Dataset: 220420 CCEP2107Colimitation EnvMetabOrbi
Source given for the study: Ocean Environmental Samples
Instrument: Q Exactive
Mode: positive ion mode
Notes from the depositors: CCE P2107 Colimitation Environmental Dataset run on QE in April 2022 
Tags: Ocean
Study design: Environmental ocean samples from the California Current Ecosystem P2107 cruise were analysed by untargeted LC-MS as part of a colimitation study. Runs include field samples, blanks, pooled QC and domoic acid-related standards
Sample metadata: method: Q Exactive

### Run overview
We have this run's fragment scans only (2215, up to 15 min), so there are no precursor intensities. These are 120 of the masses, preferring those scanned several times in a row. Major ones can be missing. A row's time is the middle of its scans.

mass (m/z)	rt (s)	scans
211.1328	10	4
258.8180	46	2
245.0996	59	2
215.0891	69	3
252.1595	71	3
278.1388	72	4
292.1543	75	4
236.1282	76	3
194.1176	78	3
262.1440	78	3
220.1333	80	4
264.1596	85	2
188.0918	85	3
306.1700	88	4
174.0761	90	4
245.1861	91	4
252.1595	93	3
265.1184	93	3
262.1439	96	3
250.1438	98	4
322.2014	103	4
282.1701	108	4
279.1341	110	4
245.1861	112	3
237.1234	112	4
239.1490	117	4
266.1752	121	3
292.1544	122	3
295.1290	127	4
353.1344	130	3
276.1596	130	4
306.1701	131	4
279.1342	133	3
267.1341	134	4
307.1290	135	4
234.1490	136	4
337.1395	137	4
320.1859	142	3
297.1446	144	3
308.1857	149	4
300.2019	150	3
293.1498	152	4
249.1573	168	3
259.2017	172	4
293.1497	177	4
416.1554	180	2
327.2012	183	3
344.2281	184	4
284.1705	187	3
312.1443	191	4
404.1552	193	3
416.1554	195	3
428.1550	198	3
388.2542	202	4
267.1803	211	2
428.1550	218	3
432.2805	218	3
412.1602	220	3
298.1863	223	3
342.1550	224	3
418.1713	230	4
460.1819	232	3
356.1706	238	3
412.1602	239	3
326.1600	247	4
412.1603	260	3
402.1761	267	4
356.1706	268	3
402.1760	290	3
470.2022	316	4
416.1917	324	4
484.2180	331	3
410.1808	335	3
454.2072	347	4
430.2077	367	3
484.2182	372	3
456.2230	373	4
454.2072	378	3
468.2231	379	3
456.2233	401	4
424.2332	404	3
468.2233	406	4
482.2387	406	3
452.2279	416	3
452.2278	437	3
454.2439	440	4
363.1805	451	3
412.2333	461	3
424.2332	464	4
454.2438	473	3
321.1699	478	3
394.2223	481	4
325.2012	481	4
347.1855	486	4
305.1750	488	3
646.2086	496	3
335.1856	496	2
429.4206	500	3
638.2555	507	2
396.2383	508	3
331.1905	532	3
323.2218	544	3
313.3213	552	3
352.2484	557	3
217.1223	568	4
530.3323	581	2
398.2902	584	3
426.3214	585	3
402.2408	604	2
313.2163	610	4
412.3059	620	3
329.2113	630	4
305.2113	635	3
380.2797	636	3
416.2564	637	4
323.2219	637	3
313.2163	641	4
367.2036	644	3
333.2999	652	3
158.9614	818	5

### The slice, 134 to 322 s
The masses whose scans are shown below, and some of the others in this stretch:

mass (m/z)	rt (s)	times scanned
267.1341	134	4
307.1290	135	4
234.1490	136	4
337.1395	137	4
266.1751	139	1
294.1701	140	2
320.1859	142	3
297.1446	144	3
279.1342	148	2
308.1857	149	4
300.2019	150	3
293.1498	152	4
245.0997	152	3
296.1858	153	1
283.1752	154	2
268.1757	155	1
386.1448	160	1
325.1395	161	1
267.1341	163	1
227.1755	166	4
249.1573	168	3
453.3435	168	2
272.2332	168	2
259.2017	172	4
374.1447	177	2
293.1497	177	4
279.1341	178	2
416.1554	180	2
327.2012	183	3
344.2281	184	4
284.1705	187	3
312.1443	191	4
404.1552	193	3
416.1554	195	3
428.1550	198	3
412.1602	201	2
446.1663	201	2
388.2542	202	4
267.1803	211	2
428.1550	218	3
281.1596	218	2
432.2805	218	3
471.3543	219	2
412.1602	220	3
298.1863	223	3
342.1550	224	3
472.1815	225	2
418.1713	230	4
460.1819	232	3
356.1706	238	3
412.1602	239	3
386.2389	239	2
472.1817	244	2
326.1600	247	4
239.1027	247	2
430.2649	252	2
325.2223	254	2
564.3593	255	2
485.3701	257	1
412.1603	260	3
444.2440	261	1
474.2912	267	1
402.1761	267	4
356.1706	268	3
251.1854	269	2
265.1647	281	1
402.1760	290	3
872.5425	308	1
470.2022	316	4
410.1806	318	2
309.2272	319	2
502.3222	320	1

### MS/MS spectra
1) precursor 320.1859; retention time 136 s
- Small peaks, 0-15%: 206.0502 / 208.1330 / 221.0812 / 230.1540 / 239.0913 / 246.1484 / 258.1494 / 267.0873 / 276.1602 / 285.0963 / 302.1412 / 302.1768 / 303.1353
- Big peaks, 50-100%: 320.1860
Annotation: Best ion formula, uncertain: C18H26NO4+. Estimated probability 0.76.
Assigned peaks:
320.1860 C18H26NO4+ precursor
276.1602 C16H22NO3+ (loss of C2H4O)
258.1494 C16H20NO2+ (loss of C2H6O2)
246.1484 C15H20NO2+ (loss of C3H6O2)
230.1540 C15H20NO+ (loss of C3H6O3)
221.0812 C12H13O4+ (loss of C6H13N)
208.1330 C12H18NO2+

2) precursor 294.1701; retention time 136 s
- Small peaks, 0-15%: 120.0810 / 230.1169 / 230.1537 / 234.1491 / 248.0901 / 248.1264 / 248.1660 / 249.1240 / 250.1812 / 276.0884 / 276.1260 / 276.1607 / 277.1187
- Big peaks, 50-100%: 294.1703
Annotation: Best ion formula, uncertain: C16H24NO4+.

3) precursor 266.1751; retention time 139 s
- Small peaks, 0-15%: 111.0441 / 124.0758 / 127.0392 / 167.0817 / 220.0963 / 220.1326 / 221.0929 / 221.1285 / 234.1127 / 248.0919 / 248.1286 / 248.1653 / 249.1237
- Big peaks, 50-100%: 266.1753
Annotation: Ion formula C15H24NO3+; adduct and structure open. A better scan would help confirm this.

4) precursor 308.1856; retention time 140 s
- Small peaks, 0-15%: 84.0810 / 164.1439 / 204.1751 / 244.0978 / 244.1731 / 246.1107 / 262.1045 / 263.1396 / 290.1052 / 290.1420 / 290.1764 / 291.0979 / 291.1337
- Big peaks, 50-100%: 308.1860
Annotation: Best ion formula, uncertain: C17H26NO4+. A better scan would help confirm this.

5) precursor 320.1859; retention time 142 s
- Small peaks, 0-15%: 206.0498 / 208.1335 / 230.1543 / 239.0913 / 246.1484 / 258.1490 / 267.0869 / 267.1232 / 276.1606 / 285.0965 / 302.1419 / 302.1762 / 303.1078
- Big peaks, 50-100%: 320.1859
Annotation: Best ion formula, uncertain: C18H26NO4+. A better scan would help confirm this. Estimated probability 0.82.
Assigned peaks:
320.1859 C18H26NO4+ precursor
302.1762 C18H24NO3+ (loss of H2O)
276.1606 C16H22NO3+ (loss of C2H4O)
258.1490 C16H20NO2+ (loss of C2H6O2)
246.1484 C15H20NO2+ (loss of C3H6O2)
230.1543 C15H20NO+ (loss of C3H6O3)
208.1335 C12H18NO2+

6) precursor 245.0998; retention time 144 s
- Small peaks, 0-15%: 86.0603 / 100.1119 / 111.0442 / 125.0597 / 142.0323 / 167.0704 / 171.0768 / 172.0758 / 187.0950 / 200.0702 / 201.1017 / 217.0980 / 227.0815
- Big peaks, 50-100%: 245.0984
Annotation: Ion formula C9H18NaO6+; adduct and structure open. This ion alone may not settle the call.

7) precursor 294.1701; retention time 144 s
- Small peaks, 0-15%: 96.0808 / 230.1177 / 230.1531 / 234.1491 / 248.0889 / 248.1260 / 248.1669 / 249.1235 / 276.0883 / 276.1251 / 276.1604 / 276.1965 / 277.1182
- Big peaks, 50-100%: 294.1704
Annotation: Best ion formula, uncertain: C16H24NO4+. Estimated probability 0.66.
Assigned peaks:
294.1704 C16H24NO4+ precursor
276.1604 C16H22NO3+ (loss of H2O)
234.1491 C14H20NO2+ (loss of C2H4O2)
230.1177 C14H16NO2+
96.0808 C6H10N+

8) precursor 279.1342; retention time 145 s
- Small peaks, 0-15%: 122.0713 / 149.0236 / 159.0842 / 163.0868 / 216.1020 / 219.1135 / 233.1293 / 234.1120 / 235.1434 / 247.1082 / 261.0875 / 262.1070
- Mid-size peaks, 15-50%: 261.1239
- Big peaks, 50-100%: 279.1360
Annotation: Ranked ion formulas (unconfirmed): C14H19N2O4+ 0.96. If right, neutral C14H18N2O4, [M+H]+. If C14H19N2O4+: assigned product ions: 262.1070 C14H16NO4+, 261.1239 C14H17N2O3+, 247.1082 C13H15N2O3+, 235.1434 C13H19N2O2+, 234.1120 C13H16NO3+, 233.1293 C13H17N2O2+, 219.1135 C12H15N2O2+, 216.1020 C13H14NO2+, 163.0868 C9H11N2O+, 149.0236 C8H5O3+. Neutral losses: NH3 to 262.1070, H2O to 261.1239, CH4O to 247.1082, CH2O2 to 233.1293.

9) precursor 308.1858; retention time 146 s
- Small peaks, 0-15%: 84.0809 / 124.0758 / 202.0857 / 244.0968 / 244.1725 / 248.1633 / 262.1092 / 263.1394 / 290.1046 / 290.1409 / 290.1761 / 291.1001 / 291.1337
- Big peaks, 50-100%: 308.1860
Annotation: Best ion formula, uncertain: C17H26NO4+. A better scan would help confirm this.

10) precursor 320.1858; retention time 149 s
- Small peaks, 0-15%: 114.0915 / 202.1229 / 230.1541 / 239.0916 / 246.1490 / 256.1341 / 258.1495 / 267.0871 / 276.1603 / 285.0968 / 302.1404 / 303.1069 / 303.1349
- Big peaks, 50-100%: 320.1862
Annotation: Best ion formula, uncertain: C18H26NO4+. Estimated probability 0.85.
Assigned peaks:
320.1862 C18H26NO4+ precursor
276.1603 C16H22NO3+ (loss of C2H4O)
258.1495 C16H20NO2+ (loss of C2H6O2)
256.1341 C16H18NO2+
246.1490 C15H20NO2+ (loss of C3H6O2)
230.1541 C15H20NO+ (loss of C3H6O3)
202.1229 C13H16NO+
114.0915 C6H12NO+

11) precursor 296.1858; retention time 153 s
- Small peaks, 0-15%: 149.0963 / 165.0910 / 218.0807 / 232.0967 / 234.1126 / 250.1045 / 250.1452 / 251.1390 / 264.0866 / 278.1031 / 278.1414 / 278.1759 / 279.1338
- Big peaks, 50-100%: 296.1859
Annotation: Best ion formula, uncertain: C16H26NO4+. A better scan would help confirm this.

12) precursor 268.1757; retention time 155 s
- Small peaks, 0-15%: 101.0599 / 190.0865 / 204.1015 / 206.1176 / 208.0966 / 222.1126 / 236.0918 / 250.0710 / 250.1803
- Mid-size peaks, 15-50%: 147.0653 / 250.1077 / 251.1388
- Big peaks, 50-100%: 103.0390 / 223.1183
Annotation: Likely formula C11H22O6 ([M+NH4]+, ion C11H26NO6+). Estimated probability 0.87.
Assigned peaks:
223.1183 C9H19O6+ (loss of C2H7N)
147.0653 C6H11O4+
103.0390 C4H7O3+
101.0599 C5H9O2+

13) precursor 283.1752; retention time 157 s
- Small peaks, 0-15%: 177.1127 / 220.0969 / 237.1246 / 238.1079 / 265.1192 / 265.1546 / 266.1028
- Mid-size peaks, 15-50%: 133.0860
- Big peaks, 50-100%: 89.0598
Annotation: [M+H]+ of C12H26O7, probably Hexaethylene glycol, OCCOCCOCCOCCOCCOCCO. Estimated probability 0.83. Likely class: Organooxygen compounds.
Chance of each structure for C12H26O7 [M+H]+:
Hexaethylene glycol, OCCOCCOCCOCCOCCOCCO: 0.83
not listed: 0.17
Assigned peaks:
177.1127 C8H17O4+
133.0860 C6H13O3+
89.0598 C4H9O2+

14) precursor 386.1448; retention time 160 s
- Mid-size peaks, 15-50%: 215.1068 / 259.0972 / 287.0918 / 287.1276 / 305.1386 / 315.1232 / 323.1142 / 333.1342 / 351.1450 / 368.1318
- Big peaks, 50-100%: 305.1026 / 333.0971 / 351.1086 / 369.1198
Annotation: Likely formula C17H20O9 ([M+NH4]+, ion C17H24NO9+). Estimated probability 0.94.
Assigned peaks:
351.1086 C17H19O8+ (loss of H2O + NH3)
333.0971 C17H17O7+ (loss of 2 H2O + NH3)
305.1026 C16H17O6+
287.0918 C16H15O5+
259.0972 C15H15O4+
215.1068 C14H15O2+

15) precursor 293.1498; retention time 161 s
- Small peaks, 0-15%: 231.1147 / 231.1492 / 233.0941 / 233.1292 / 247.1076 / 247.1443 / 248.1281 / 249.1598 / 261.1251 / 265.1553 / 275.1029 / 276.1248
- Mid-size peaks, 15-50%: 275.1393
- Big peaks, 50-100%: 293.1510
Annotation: Ion formula C15H21N2O4+; adduct and structure open. Estimated probability 1.00.
Assigned peaks:
293.1510 C15H21N2O4+ precursor
275.1393 C15H19N2O3+ (loss of H2O)
265.1553 C14H21N2O3+ (loss of CO)
249.1598 C14H21N2O2+ (loss of CO2)
248.1281 C14H18NO3+ (loss of CH3NO)
247.1443 C14H19N2O2+ (loss of CH2O2)
247.1076 C13H15N2O3+ (loss of C2H6O)
233.1292 C13H17N2O2+ (loss of C2H4O2)
231.1492 C14H19N2O+ (loss of CH2O3)

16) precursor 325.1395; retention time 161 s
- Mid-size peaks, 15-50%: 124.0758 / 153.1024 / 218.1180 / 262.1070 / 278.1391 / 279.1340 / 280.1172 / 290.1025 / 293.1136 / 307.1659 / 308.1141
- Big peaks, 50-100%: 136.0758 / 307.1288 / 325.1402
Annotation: Ion formula C15H21N2O6+; adduct and structure open. Estimated probability 0.99.
Assigned peaks:
325.1402 C15H21N2O6+ precursor
307.1288 C15H19N2O5+ (loss of H2O)
293.1136 C14H17N2O5+ (loss of CH4O)
290.1025 C15H16NO5+ (loss of H2O + NH3)
280.1172 C14H18NO5+ (loss of CH3NO)
279.1340 C14H19N2O4+ (loss of CH2O2)
262.1070 C14H16NO4+ (loss of CH5NO2)
218.1180 C13H16NO2+
153.1024 C8H13N2O+
136.0758 C8H10NO+
124.0758 C7H10NO+

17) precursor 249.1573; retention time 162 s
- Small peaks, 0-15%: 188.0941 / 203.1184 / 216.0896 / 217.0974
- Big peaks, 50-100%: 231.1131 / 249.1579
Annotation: Ion formula C12H22N2NaO2+; adduct and structure open. This ion alone may not settle the call.

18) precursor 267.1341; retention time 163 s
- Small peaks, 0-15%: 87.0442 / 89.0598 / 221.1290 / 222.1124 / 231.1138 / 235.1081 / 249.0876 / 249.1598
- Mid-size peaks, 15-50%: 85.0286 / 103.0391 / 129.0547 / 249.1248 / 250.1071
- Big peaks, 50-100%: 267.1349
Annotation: Ion formula C13H19N2O4+; adduct and structure open. Estimated probability 0.94.
Assigned peaks:
267.1349 C13H19N2O4+ precursor
250.1071 C13H16NO4+ (loss of NH3)
235.1081 C12H15N2O3+ (loss of CH4O)
231.1138 C13H15N2O2+ (loss of 2 H2O)
222.1124 C12H16NO3+ (loss of CH3NO)
221.1290 C12H17N2O2+ (loss of CH2O2)
129.0547 C6H9O3+
103.0391 C4H7O3+
89.0598 C4H9O2+
87.0442 C4H7O2+
85.0286 C4H5O2+

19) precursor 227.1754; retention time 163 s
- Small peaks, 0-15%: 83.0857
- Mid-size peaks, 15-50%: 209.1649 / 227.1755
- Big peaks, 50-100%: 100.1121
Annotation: Ion formula C12H23N2O2+; adduct and structure open. Estimated probability 1.00.
Assigned peaks:
227.1755 C12H23N2O2+ precursor
209.1649 C12H21N2O+ (loss of H2O)
100.1121 C6H14N+

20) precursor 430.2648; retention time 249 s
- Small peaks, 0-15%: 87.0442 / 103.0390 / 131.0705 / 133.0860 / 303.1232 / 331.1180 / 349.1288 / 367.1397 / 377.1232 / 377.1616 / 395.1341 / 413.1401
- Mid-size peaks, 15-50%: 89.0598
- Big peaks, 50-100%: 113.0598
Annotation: Likely formula C18H36O10 ([M+NH4]+, ion C18H40NO10+). Estimated probability 0.90.
Assigned peaks:
133.0860 C6H13O3+
131.0705 C6H11O3+
113.0598 C6H9O2+
103.0390 C4H7O3+
89.0598 C4H9O2+
87.0442 C4H7O2+

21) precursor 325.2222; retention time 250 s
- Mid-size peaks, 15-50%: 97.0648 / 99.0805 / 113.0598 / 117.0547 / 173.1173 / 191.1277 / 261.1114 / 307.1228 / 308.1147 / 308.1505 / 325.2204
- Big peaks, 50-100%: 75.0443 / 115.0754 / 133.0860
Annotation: Likely formula C15H32O7 ([M+H]+, ion C15H33O7+). Estimated probability 0.96.
Assigned peaks:
325.2204 C15H33O7+ precursor
191.1277 C9H19O4+
173.1173 C9H17O3+
133.0860 C6H13O3+
117.0547 C5H9O3+
115.0754 C6H11O2+
113.0598 C6H9O2+
99.0805 C6H11O+
97.0648 C6H9O+
75.0443 C3H7O2+

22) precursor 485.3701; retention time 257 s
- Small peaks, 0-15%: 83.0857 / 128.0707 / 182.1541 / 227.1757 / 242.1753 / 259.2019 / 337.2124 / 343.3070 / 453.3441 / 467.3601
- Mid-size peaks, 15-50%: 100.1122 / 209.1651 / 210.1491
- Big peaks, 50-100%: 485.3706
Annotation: Likely formula C25H48N4O5 ([M+H]+, ion C25H49N4O5+). Estimated probability 0.99. Likely class: Carboxylic acids and derivatives.
Assigned peaks:
485.3706 C25H49N4O5+ precursor
467.3601 C25H47N4O4+ (loss of H2O)
453.3441 C24H45N4O4+ (loss of CH4O)
343.3070 C18H39N4O2+
259.2019 C13H27N2O3+
242.1753 C13H24NO3+
227.1757 C12H23N2O2+
210.1491 C12H20NO2+
209.1651 C12H21N2O+
182.1541 C11H20NO+
128.0707 C6H10NO2+
100.1122 C6H14N+
83.0857 C6H11+

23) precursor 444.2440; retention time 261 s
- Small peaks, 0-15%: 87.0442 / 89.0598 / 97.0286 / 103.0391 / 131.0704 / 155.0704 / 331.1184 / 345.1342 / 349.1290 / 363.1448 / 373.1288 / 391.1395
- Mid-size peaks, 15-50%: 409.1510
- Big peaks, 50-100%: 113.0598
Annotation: Likely formula C18H34O11 ([M+NH4]+, ion C18H38NO11+). Estimated probability 0.96.
Assigned peaks:
155.0704 C8H11O3+
131.0704 C6H11O3+
113.0598 C6H9O2+
103.0391 C4H7O3+
97.0286 C5H5O2+
89.0598 C4H9O2+
87.0442 C4H7O2+

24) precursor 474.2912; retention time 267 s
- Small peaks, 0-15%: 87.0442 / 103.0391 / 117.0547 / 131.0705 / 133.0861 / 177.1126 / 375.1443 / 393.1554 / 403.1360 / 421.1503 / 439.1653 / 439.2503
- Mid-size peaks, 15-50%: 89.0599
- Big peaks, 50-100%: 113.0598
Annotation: Likely formula C20H40O11 ([M+NH4]+, ion C20H44NO11+). Estimated probability 0.95.
Assigned peaks:
133.0861 C6H13O3+
131.0705 C6H11O3+
117.0547 C5H9O3+
113.0598 C6H9O2+
103.0391 C4H7O3+
89.0599 C4H9O2+
87.0442 C4H7O2+

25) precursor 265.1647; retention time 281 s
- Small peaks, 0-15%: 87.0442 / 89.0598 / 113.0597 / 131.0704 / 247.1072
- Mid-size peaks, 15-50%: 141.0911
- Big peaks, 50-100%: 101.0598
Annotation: Likely formula C12H24O6 ([M+H]+, ion C12H25O6+). Estimated probability 0.91.
Assigned peaks:
141.0911 C8H13O2+
131.0704 C6H11O3+
101.0598 C5H9O2+
89.0598 C4H9O2+
87.0442 C4H7O2+

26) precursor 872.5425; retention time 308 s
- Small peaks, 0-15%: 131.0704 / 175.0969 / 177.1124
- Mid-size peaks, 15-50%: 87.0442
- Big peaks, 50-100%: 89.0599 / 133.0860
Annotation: [M+NH4]+ of C38H78O20, probably OCCOCCOCCOCCOCCOCCOCCOCCOCCOCCOCCOCCOCCOCCOCCOCCOCCOCCOCCO. Estimated probability 0.73. Likely class: Organooxygen compounds.
Chance of each structure for C38H78O20 [M+NH4]+:
OCCOCCOCCOCCOCCOCCOCCOCCOCCOCCOCCOCCOCCOCCOCCOCCOCCOCCOCCO: 0.73
not listed: 0.27
Assigned peaks:
177.1124 C8H17O4+
133.0860 C6H13O3+
131.0704 C6H11O3+
89.0599 C4H9O2+
87.0442 C4H7O2+

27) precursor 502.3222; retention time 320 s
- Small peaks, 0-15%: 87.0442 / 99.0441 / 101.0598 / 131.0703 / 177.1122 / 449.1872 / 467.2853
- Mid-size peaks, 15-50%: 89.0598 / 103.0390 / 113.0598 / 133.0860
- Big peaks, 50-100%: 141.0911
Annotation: Likely formula C22H44O11 ([M+NH4]+, ion C22H48NO11+). Estimated probability 0.95.
Assigned peaks:
467.2853 C22H43O10+ (loss of H2O + NH3)
177.1122 C8H17O4+
141.0911 C8H13O2+
133.0860 C6H13O3+
113.0598 C6H9O2+
103.0390 C4H7O3+
101.0598 C5H9O2+
99.0441 C5H7O2+
89.0598 C4H9O2+
87.0442 C4H7O2+

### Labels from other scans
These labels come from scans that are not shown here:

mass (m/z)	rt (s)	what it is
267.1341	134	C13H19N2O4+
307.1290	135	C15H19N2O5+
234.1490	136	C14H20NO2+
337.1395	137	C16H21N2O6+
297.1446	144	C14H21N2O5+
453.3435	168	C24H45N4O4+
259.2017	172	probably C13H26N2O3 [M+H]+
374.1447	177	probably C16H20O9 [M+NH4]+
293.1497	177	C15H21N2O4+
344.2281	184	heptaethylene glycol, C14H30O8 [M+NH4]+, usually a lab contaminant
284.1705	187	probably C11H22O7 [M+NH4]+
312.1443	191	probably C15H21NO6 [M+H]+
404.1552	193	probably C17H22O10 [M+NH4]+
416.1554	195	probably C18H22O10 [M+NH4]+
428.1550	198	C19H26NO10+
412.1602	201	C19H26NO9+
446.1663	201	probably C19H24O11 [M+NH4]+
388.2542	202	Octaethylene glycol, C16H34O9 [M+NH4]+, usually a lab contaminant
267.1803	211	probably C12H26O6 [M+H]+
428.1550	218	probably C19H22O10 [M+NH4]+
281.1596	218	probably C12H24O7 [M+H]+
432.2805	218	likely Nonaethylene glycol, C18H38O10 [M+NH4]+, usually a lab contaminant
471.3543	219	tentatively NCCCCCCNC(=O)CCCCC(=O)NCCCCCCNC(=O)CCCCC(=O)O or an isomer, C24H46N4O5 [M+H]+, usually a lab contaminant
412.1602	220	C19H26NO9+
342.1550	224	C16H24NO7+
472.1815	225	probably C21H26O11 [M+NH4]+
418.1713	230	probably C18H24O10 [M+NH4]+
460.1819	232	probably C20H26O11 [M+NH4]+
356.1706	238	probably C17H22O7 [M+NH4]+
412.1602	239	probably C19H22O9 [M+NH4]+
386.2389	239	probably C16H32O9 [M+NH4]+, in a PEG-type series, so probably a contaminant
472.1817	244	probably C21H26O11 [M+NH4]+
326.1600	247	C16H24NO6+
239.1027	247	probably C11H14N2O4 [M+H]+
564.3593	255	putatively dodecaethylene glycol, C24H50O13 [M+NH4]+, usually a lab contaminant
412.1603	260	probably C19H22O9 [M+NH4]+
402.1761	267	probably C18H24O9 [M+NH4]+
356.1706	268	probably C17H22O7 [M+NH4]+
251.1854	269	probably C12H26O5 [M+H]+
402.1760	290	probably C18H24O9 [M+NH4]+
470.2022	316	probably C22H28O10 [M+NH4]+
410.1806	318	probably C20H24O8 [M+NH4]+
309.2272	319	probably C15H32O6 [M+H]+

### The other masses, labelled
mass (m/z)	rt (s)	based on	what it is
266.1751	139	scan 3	probably C15H24NO3+
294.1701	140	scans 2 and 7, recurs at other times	tentatively C16H24NO4+ (perhaps background, or a peak's tail)
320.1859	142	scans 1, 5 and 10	tentatively C18H26NO4+
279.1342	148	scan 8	no label
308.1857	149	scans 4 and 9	tentatively C17H26NO4+
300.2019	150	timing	probably [M+NH4]+ of the molecule that gives 283.1752 (likely Hexaethylene glycol), usually a lab contaminant
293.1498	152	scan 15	C15H21N2O4+
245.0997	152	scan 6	probably C9H18NaO6+
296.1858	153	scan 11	tentatively C16H26NO4+
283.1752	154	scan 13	likely Hexaethylene glycol, C12H26O7 [M+H]+, usually a lab contaminant
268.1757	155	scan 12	probably C11H22O6 [M+NH4]+
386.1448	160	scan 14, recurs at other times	probably C17H20O9 [M+NH4]+ (perhaps background, or a peak's tail)
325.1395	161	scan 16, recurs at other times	C15H21N2O6+ (perhaps background, or a peak's tail)
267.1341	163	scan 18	C13H19N2O4+
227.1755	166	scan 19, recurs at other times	C12H23N2O2+ (perhaps background, or a peak's tail)
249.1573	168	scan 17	probably C12H22N2NaO2+
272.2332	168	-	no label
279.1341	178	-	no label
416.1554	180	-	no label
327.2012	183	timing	probably [M+H]+ of the molecule that gives 344.2281 (heptaethylene glycol), usually a lab contaminant
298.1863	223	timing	probably [M+NH4]+ of the molecule that gives 281.1596 (C12H24O7)
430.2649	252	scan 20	probably C18H36O10 [M+NH4]+, in a PEG-type series, so probably a contaminant
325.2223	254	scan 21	probably C15H32O7 [M+H]+
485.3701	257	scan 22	probably C25H48N4O5 [M+H]+
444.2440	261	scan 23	probably C18H34O11 [M+NH4]+
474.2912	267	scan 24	probably C20H40O11 [M+NH4]+, in a PEG-type series, so probably a contaminant
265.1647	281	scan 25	probably C12H24O6 [M+H]+
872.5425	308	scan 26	likely OCCOCCOCCOCCOCCOCCOCCOCCOCCOCCOCCOCCOCCOCCOCCOCCOCCOCCOCCO, C38H78O20 [M+NH4]+, usually a lab contaminant
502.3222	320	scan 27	probably C22H44O11 [M+NH4]+, in a PEG-type series, so probably a contaminant

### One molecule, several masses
- At 154 s, 2 masses probably come from one molecule, likely Hexaethylene glycol (C12H26O7), usually a lab contaminant: 283.1752 [M+H]+ and 300.2019 [M+NH4]+.
- At 184 s, 2 masses probably come from one molecule, heptaethylene glycol (C14H30O8), usually a lab contaminant: 344.2281 [M+NH4]+ and 327.2012 [M+H]+.
- At 218 s, 2 masses probably come from one molecule, C12H24O7: 281.1596 [M+H]+ and 298.1863 [M+NH4]+.